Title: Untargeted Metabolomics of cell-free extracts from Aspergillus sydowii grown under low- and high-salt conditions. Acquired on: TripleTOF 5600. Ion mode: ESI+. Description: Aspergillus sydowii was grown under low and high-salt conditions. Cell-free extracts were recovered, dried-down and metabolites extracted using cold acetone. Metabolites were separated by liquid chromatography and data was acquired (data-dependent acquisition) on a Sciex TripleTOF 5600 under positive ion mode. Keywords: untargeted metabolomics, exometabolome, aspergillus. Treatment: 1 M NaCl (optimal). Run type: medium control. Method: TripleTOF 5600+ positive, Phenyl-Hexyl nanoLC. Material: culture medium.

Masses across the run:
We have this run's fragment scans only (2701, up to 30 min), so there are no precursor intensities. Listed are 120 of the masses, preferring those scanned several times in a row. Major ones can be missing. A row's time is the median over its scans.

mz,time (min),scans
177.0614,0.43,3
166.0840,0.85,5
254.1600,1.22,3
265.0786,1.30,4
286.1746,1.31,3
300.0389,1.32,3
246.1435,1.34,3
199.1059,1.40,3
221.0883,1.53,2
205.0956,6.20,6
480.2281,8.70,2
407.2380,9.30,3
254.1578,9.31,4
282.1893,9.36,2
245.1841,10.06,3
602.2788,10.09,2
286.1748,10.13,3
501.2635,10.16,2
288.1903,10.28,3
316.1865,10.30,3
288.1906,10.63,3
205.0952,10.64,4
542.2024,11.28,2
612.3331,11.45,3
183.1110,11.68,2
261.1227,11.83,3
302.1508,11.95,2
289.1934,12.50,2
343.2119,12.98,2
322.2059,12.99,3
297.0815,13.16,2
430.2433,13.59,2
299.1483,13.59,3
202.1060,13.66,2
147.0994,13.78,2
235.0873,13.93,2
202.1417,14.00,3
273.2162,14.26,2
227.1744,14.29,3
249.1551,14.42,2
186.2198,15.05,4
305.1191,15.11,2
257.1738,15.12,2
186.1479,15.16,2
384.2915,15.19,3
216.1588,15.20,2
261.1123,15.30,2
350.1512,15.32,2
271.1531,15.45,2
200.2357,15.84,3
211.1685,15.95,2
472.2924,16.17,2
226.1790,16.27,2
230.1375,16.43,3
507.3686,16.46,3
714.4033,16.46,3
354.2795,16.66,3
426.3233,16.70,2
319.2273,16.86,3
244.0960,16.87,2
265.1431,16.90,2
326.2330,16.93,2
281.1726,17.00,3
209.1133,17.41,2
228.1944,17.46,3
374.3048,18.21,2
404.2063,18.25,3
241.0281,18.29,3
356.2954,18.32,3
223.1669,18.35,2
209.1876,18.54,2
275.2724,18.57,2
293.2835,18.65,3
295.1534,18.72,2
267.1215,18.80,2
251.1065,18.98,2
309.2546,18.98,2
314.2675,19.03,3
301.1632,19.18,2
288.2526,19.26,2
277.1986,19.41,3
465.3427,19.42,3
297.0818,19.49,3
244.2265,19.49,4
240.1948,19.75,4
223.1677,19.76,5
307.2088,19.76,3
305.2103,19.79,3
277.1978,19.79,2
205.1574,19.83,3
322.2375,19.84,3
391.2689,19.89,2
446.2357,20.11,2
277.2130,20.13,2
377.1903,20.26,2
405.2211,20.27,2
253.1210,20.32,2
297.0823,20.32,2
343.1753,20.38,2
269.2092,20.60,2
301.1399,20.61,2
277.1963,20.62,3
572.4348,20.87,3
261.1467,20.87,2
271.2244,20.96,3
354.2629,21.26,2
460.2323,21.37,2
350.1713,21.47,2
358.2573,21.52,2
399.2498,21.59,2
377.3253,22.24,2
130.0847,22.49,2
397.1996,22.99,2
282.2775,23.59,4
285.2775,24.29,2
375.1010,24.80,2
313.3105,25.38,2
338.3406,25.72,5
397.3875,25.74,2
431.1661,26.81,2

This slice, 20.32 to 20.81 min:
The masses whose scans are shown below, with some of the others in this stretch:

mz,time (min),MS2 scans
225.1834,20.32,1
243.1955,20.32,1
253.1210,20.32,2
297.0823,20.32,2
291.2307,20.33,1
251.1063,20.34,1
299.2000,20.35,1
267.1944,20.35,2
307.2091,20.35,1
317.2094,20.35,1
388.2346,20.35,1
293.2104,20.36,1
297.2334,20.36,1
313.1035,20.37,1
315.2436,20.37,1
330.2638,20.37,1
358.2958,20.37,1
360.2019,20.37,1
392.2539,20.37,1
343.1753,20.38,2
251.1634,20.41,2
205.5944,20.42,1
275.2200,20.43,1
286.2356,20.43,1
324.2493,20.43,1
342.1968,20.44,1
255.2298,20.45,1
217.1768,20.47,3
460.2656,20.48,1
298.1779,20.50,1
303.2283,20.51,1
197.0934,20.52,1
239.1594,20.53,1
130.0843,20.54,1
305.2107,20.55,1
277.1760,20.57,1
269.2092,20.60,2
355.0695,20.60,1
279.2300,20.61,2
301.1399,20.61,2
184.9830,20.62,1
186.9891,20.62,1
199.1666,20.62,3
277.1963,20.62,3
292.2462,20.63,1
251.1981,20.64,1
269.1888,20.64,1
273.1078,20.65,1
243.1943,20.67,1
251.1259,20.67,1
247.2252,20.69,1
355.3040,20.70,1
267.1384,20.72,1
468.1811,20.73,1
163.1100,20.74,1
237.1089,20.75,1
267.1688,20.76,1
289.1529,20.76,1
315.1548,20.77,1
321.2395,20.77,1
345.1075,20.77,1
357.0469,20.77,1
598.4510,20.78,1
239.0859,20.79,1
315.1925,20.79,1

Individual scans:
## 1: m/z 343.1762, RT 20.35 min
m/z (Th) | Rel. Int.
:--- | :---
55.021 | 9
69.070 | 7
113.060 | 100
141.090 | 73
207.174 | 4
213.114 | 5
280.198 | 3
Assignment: Tentative composition C17H27O7+. This ion alone may not settle the call.
Peaks:
- 213.114 = C11H17O4+
- 141.090 = C8H13O2+
- 113.060 = C6H9O2+
- 69.070 = C5H9+

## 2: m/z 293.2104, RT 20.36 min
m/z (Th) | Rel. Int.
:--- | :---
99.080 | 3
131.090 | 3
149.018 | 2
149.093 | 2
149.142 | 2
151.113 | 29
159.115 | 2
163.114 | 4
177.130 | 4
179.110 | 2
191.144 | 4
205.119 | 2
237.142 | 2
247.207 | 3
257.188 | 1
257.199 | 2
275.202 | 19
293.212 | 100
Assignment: Composition C18H29O3+; not identified further.
Peaks:
- 293.212 = C18H29O3+ (precursor)
- 275.202 = C18H27O2+ loss of H2O
- 257.188 = C18H25O+ loss of 2 H2O
- 247.207 = C17H27O+ loss of CH2O2
- 191.144 = C13H19O+
- 177.130 = C12H17O+
- 163.114 = C11H15O+
- 151.113 = C10H15O+
- 99.080 = C6H11O+

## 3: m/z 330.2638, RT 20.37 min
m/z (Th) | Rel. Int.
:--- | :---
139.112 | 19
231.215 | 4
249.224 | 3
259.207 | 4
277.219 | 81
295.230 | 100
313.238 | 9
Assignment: Ion C18H36NO4+, likely [M+NH4]+ of C18H32O4; structure open.
Peaks:
- 313.238 = C18H33O4+ loss of NH3
- 295.230 = C18H31O3+ loss of H2O + NH3
- 277.219 = C18H29O2+ loss of 2 H2O + NH3
- 259.207 = C18H27O+
- 139.112 = C9H15O+

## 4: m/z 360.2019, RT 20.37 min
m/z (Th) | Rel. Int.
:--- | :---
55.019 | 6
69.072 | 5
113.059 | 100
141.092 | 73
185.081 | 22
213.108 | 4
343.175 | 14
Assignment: Ion C17H30NO7+, likely [M+NH4]+ of C17H26O7; structure open.
Peaks:
- 343.175 = C17H27O7+ loss of NH3
- 185.081 = C9H13O4+
- 141.092 = C8H13O2+
- 113.059 = C6H9O2+
- 69.072 = C5H9+
- 55.019 = C3H3O+

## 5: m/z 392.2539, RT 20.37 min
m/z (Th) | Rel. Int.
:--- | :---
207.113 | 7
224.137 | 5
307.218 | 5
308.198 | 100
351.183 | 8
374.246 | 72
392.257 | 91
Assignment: Ion C21H34N3O4+, likely [M+H]+ of C21H33N3O4; structure open.
Candidates for C21H33N3O4 [M+H]+, with the chance of each:
- CC(C)(C)C(=O)Nc1cc(NC(=O)C(C)(C)C)c(O)c(NC(=O)C(C)(C)C)c1 (in silico): 0.04
- CC(C)CC(=O)Nc1cc(NC(=O)CC(C)C)c(O)c(NC(=O)CC(C)C)c1 (in silico): 0.04
- CCCCC(=O)Nc1cc(NC(=O)CCCC)c(O)c(NC(=O)CCCC)c1 (in silico): 0.03
- something else: 0.89
Peaks:
- 392.257 = C21H34N3O4+ (precursor)
- 374.246 = C21H32N3O3+ loss of H2O
- 308.198 = C16H26N3O3+ loss of C5H8O
- 207.113 = C11H15N2O2+

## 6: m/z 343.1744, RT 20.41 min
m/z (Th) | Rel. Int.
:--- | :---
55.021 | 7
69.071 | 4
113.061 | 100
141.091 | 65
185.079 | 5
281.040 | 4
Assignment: Elutes with scan 4, and the two masses fit one molecule, C17H26O7, as [M+NH4]+ there and [M+H]+ here. So this ion is probably C17H27O7+.
Peaks:
- 141.091 = C8H13O2+
- 113.061 = C6H9O2+
- 69.071 = C5H9+

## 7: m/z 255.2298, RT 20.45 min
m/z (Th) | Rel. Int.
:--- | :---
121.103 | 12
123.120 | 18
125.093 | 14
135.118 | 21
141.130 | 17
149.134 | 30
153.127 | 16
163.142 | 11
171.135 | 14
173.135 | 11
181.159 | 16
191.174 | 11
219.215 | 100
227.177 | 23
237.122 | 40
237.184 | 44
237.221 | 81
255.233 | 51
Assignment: Composition C16H31O2+; not identified further.

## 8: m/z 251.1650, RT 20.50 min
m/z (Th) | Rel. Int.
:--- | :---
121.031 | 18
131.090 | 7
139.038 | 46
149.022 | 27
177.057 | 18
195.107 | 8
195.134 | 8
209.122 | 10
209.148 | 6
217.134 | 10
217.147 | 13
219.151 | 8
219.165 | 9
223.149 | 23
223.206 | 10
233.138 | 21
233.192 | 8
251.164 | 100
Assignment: Tentative composition C15H23O3+. This scan alone may not settle the call.

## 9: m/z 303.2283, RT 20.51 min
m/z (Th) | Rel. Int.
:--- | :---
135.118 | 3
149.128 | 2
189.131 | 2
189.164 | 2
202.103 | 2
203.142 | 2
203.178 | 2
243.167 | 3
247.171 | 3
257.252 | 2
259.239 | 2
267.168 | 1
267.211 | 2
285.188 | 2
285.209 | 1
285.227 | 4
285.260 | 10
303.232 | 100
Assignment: Tentative composition C20H31O2+. This scan alone may not settle the call.

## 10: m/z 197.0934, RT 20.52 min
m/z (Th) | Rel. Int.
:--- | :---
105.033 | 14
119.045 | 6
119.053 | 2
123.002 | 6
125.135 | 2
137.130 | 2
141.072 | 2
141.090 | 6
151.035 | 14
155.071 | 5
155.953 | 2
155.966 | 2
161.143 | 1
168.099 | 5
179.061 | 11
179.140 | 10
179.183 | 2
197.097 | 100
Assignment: Ion C14H13O+, likely [M+H]+ of C14H12O; structure open.

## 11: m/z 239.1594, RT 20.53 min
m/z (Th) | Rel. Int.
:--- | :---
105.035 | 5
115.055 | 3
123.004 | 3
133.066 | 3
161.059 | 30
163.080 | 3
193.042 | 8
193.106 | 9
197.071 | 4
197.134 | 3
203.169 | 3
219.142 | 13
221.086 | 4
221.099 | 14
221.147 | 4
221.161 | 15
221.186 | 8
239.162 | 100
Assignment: Tentative composition C12H24NaO3+. This ion alone may not settle the call.

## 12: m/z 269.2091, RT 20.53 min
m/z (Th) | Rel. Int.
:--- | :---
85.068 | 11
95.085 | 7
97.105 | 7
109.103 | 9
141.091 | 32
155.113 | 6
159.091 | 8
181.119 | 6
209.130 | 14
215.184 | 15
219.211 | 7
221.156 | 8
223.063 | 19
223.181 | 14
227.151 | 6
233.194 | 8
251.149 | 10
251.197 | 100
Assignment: Tentative composition C16H29O3+. This scan alone may not settle the call.

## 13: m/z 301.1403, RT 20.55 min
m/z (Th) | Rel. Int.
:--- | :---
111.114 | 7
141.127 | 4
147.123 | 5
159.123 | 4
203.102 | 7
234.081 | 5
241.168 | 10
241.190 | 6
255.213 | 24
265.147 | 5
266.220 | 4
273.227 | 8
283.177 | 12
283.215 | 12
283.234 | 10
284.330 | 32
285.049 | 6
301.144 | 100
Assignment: Composition C16H22NaO4+; not identified further. This ion alone may not settle the call.

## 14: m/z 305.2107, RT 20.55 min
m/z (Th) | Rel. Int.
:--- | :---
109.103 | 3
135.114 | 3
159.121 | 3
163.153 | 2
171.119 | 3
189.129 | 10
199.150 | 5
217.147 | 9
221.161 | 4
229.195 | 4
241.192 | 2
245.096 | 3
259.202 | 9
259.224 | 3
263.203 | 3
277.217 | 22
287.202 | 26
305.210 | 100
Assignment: Composition C19H29O3+; not identified further.
Peaks:
- 305.210 = C19H29O3+ (precursor)
- 287.202 = C19H27O2+ loss of H2O
- 277.217 = C18H29O2+ loss of CO
- 263.203 = C17H27O2+ loss of C2H2O
- 229.195 = C17H25+ loss of C2H4O3
- 199.150 = C15H19+
- 189.129 = C13H17O+
- 171.119 = C13H15+
- 109.103 = C8H13+

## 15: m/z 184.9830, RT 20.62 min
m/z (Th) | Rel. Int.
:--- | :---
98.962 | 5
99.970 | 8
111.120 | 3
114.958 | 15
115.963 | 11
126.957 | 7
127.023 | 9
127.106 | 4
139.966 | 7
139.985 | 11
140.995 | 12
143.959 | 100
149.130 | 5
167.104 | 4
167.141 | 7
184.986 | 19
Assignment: Likely inorganic or metal-containing ion.

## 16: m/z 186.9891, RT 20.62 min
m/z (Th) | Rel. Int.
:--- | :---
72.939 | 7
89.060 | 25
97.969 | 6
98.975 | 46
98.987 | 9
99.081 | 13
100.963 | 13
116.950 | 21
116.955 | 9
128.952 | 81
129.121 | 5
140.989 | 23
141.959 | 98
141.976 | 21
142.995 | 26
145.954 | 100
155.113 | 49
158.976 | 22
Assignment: Likely inorganic or metal-containing ion.

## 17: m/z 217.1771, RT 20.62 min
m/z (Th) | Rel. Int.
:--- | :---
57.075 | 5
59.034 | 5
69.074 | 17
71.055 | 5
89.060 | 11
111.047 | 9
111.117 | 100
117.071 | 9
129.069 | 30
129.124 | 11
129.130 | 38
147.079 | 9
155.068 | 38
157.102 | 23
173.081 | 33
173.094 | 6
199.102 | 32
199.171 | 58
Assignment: Ion C12H25O3+, likely [M+H]+ of C12H24O3; structure open.

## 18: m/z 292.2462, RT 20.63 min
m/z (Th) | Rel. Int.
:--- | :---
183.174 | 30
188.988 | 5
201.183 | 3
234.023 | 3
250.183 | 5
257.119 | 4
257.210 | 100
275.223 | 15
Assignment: Probably MG 12:0, C15H30O4, as [M+NH4]+.
Peaks:
- 275.223 = C15H31O4+ loss of NH3
- 257.210 = C15H29O3+ loss of H2O + NH3
- 183.174 = C12H23O+

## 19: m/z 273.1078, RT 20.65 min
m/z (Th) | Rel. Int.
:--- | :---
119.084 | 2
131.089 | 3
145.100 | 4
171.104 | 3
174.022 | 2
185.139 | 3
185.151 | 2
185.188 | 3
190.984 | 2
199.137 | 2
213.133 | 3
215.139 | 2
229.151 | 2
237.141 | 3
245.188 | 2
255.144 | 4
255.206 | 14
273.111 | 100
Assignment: Composition C14H18NaO4+; not identified further. This ion alone may not settle the call.

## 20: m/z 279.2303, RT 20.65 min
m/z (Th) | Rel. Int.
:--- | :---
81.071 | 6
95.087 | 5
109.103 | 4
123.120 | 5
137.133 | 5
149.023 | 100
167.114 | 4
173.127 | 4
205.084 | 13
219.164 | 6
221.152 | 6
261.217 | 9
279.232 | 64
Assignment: Tentative composition C18H31O2+. This ion alone may not settle the call.

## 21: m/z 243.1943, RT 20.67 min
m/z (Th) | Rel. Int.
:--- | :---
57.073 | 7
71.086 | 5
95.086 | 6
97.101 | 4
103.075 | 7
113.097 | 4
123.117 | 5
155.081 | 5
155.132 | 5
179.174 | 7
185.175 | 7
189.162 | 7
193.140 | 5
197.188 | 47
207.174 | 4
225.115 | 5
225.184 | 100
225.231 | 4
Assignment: Tentative composition C14H27O3+.
Candidates for C14H26O3 [M+H]+, with the chance of each:
- 3-oxotetradecanoic acid, CCCCCCCCCCCC(=O)CC(=O)O: 0.08
- 6-Ketomyristic acid, CCCCCCCCC(=O)CCCCC(=O)O: 0.07
- 2,3-dibutyl-5-methyloxolane-2-carboxylic acid, CCCCC1CC(C)OC1(CCCC)C(=O)O: 0.05
- 4-keto myristic acid, CCCCCCCCCCC(=O)CCC(=O)O: 0.05
- 5-oxotetradecanoic acid, CCCCCCCCCC(=O)CCCC(=O)O: 0.03
- something else: 0.72
Peaks:
- 225.184 = C14H25O2+ loss of H2O
- 189.162 = C14H21+ loss of 3 H2O
- 123.117 = C9H15+
- 103.075 = C5H11O2+
- 95.086 = C7H11+
- 71.086 = C5H11+

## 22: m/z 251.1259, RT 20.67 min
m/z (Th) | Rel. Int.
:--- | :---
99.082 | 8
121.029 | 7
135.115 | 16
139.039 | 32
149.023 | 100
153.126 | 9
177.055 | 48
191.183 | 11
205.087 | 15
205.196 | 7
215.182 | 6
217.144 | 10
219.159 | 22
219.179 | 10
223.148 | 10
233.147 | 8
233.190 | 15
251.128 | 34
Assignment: Ion C14H19O4+, likely [M+H]+ of C14H18O4; structure open.
Peaks:
- 251.128 = C14H19O4+ (precursor)
- 205.087 = C12H13O3+ loss of C2H6O
- 177.055 = C10H9O3+ loss of C4H10O
- 153.126 = C10H17O+ loss of C4H2O3
- 149.023 = C8H5O3+
- 139.039 = C7H7O3+
- 121.029 = C7H5O2+
- 99.082 = C6H11O+

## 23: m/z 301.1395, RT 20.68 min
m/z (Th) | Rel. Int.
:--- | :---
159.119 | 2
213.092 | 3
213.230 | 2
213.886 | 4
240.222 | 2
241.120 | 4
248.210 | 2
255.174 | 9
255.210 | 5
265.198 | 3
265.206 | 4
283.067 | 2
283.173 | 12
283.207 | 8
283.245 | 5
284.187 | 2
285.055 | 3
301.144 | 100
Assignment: Tentative composition C16H22NaO4+. This spectrum alone may not be enough to confirm it.

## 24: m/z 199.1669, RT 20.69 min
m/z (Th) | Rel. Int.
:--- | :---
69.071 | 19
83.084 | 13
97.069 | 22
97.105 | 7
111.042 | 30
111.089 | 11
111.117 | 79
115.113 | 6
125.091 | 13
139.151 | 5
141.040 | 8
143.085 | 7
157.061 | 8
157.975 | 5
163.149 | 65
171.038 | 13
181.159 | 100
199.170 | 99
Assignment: Ion C12H23O2+, likely [M+H]+ of C12H22O2; structure open.
Peaks:
- 199.170 = C12H23O2+ (precursor)
- 181.159 = C12H21O+ loss of H2O
- 163.149 = C12H19+ loss of 2 H2O
- 115.113 = C7H15O+ loss of C5H8O
- 111.117 = C8H15+ loss of C4H8O2
- 69.071 = C5H9+

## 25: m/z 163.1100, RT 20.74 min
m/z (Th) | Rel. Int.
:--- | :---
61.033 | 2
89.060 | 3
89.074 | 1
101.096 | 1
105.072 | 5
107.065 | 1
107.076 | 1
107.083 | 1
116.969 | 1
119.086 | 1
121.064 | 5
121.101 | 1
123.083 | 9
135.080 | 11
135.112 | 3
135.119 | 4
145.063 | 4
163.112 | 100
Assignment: Tentative composition C11H15O+. This scan alone may not settle the call.
Peaks:
- 163.112 = C11H15O+ (precursor)
- 135.119 = C10H15+ loss of CO
- 135.080 = C9H11O+ loss of C2H4
- 121.101 = C9H13+ loss of C2H2O
- 121.064 = C8H9O+ loss of C3H6
- 119.086 = C9H11+ loss of C2H4O
- 105.072 = C8H9+ loss of C3H6O

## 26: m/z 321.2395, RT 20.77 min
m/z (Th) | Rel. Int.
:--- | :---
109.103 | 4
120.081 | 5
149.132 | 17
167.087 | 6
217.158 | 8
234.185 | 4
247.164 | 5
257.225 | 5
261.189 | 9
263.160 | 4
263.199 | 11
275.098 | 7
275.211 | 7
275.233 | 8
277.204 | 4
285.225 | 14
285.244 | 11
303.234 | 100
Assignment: Composition C20H33O3+; not identified further.
Peaks:
- 303.234 = C20H31O2+ loss of H2O
- 285.225 = C20H29O+ loss of 2 H2O
- 261.189 = C17H25O2+ loss of C3H8O
- 257.225 = C19H29+ loss of CH2O2 + H2O
- 217.158 = C15H21O+
- 167.087 = C13H11+
- 149.132 = C11H17+

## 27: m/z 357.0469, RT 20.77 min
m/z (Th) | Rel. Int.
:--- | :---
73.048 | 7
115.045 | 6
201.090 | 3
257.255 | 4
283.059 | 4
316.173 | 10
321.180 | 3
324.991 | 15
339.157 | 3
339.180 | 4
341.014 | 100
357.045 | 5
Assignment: Likely siloxane background ion.

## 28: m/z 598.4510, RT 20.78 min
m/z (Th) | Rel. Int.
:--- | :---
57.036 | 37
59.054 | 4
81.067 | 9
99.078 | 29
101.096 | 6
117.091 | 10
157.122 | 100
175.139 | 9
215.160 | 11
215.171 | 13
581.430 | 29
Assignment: Ion C30H64NO10+, likely [M+NH4]+ of C30H60O10; structure open.
Candidates for C30H60O10 [M+NH4]+, with the chance of each:
- C=CCOCC(C)OCC(C)OCC(C)OCC(C)OCC(C)OCC(C)OCC(C)OCC(C)OCC(C)O (in silico): 0.08
- C=CCOC(C)COC(C)COC(C)COC(C)COC(C)COC(C)COC(C)COC(C)COC(C)CO (in silico): 0.08
- something else: 0.84
Peaks:
- 581.430 = C30H61O10+ loss of NH3
- 157.122 = C9H17O2+
- 117.091 = C6H13O2+
- 101.096 = C6H13O+
- 57.036 = C3H5O+

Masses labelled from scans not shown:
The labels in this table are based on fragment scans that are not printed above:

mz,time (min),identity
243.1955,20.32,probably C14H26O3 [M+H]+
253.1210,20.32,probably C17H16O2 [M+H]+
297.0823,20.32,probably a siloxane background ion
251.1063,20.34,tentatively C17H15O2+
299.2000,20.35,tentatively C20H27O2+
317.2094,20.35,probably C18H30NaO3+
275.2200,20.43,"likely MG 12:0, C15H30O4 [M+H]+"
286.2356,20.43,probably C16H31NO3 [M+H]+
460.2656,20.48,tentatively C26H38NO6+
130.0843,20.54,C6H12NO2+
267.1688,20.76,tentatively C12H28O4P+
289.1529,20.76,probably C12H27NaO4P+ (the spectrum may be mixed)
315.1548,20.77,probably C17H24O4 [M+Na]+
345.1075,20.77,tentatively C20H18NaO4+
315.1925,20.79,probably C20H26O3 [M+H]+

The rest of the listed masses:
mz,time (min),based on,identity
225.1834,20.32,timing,probably [M+H-H2O]+ of the molecule that gives 243.1955 (C14H26O3)
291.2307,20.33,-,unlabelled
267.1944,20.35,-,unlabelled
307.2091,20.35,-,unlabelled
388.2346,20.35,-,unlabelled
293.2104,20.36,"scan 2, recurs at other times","C18H29O3+ (perhaps background, or a peak's tail)"
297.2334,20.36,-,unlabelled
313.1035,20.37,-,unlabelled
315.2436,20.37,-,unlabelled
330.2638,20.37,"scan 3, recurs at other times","probably C18H32O4 [M+NH4]+ (perhaps background, or a peak's tail)"
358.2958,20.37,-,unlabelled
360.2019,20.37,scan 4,probably C17H26O7 [M+NH4]+
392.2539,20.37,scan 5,probably C21H33N3O4 [M+H]+
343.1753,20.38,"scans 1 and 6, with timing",probably [M+H]+ of the molecule that gives 360.2019 (C17H26O7)
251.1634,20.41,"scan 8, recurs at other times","tentatively C15H23O3+ (perhaps background, or a peak's tail)"
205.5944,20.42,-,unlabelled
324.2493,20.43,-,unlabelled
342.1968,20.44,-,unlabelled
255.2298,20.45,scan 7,probably C16H31O2+
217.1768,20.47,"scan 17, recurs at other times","probably C12H24O3 [M+H]+ (perhaps background, or a peak's tail)"
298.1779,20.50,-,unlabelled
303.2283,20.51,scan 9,tentatively C20H31O2+
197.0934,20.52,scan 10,probably C14H12O [M+H]+
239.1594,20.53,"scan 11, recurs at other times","tentatively C12H24NaO3+ (perhaps background, or a peak's tail)"
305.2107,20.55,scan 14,C19H29O3+
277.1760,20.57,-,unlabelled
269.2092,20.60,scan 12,tentatively C16H29O3+
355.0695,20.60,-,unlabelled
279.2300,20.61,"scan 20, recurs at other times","tentatively C18H31O2+ (perhaps background, or a peak's tail)"
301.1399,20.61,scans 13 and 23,probably C16H22NaO4+
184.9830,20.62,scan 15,probably an inorganic or metal-containing ion
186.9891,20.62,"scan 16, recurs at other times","probably an inorganic or metal-containing ion (perhaps background, or a peak's tail)"
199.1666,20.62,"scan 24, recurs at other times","probably C12H22O2 [M+H]+ (perhaps background, or a peak's tail)"
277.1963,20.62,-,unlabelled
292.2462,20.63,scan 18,"likely MG 12:0, C15H30O4 [M+NH4]+"
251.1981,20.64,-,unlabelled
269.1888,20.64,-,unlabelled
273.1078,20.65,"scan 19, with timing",probably [M+Na]+ of the molecule that gives 251.1259 (C14H18O4)
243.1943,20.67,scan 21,tentatively C14H27O3+
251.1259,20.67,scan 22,probably C14H18O4 [M+H]+
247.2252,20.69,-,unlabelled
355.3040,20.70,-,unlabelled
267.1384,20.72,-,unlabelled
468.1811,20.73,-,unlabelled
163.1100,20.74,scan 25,tentatively C11H15O+
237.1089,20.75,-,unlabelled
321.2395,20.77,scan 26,C20H33O3+
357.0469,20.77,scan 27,probably a siloxane background ion
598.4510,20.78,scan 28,probably C30H60O10 [M+NH4]+
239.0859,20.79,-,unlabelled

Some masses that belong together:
- At 20.32 min, 2 masses probably come from one molecule, C14H26O3: 243.1955 [M+H]+ and 225.1834 [M+H-H2O]+.
- At 20.37 min, 2 masses probably come from one molecule, C17H26O7: 360.2019 [M+NH4]+ and 343.1753 [M+H]+.
- At 20.67 min, 2 masses probably come from one molecule, C14H18O4: 251.1259 [M+H]+ and 273.1078 [M+Na]+.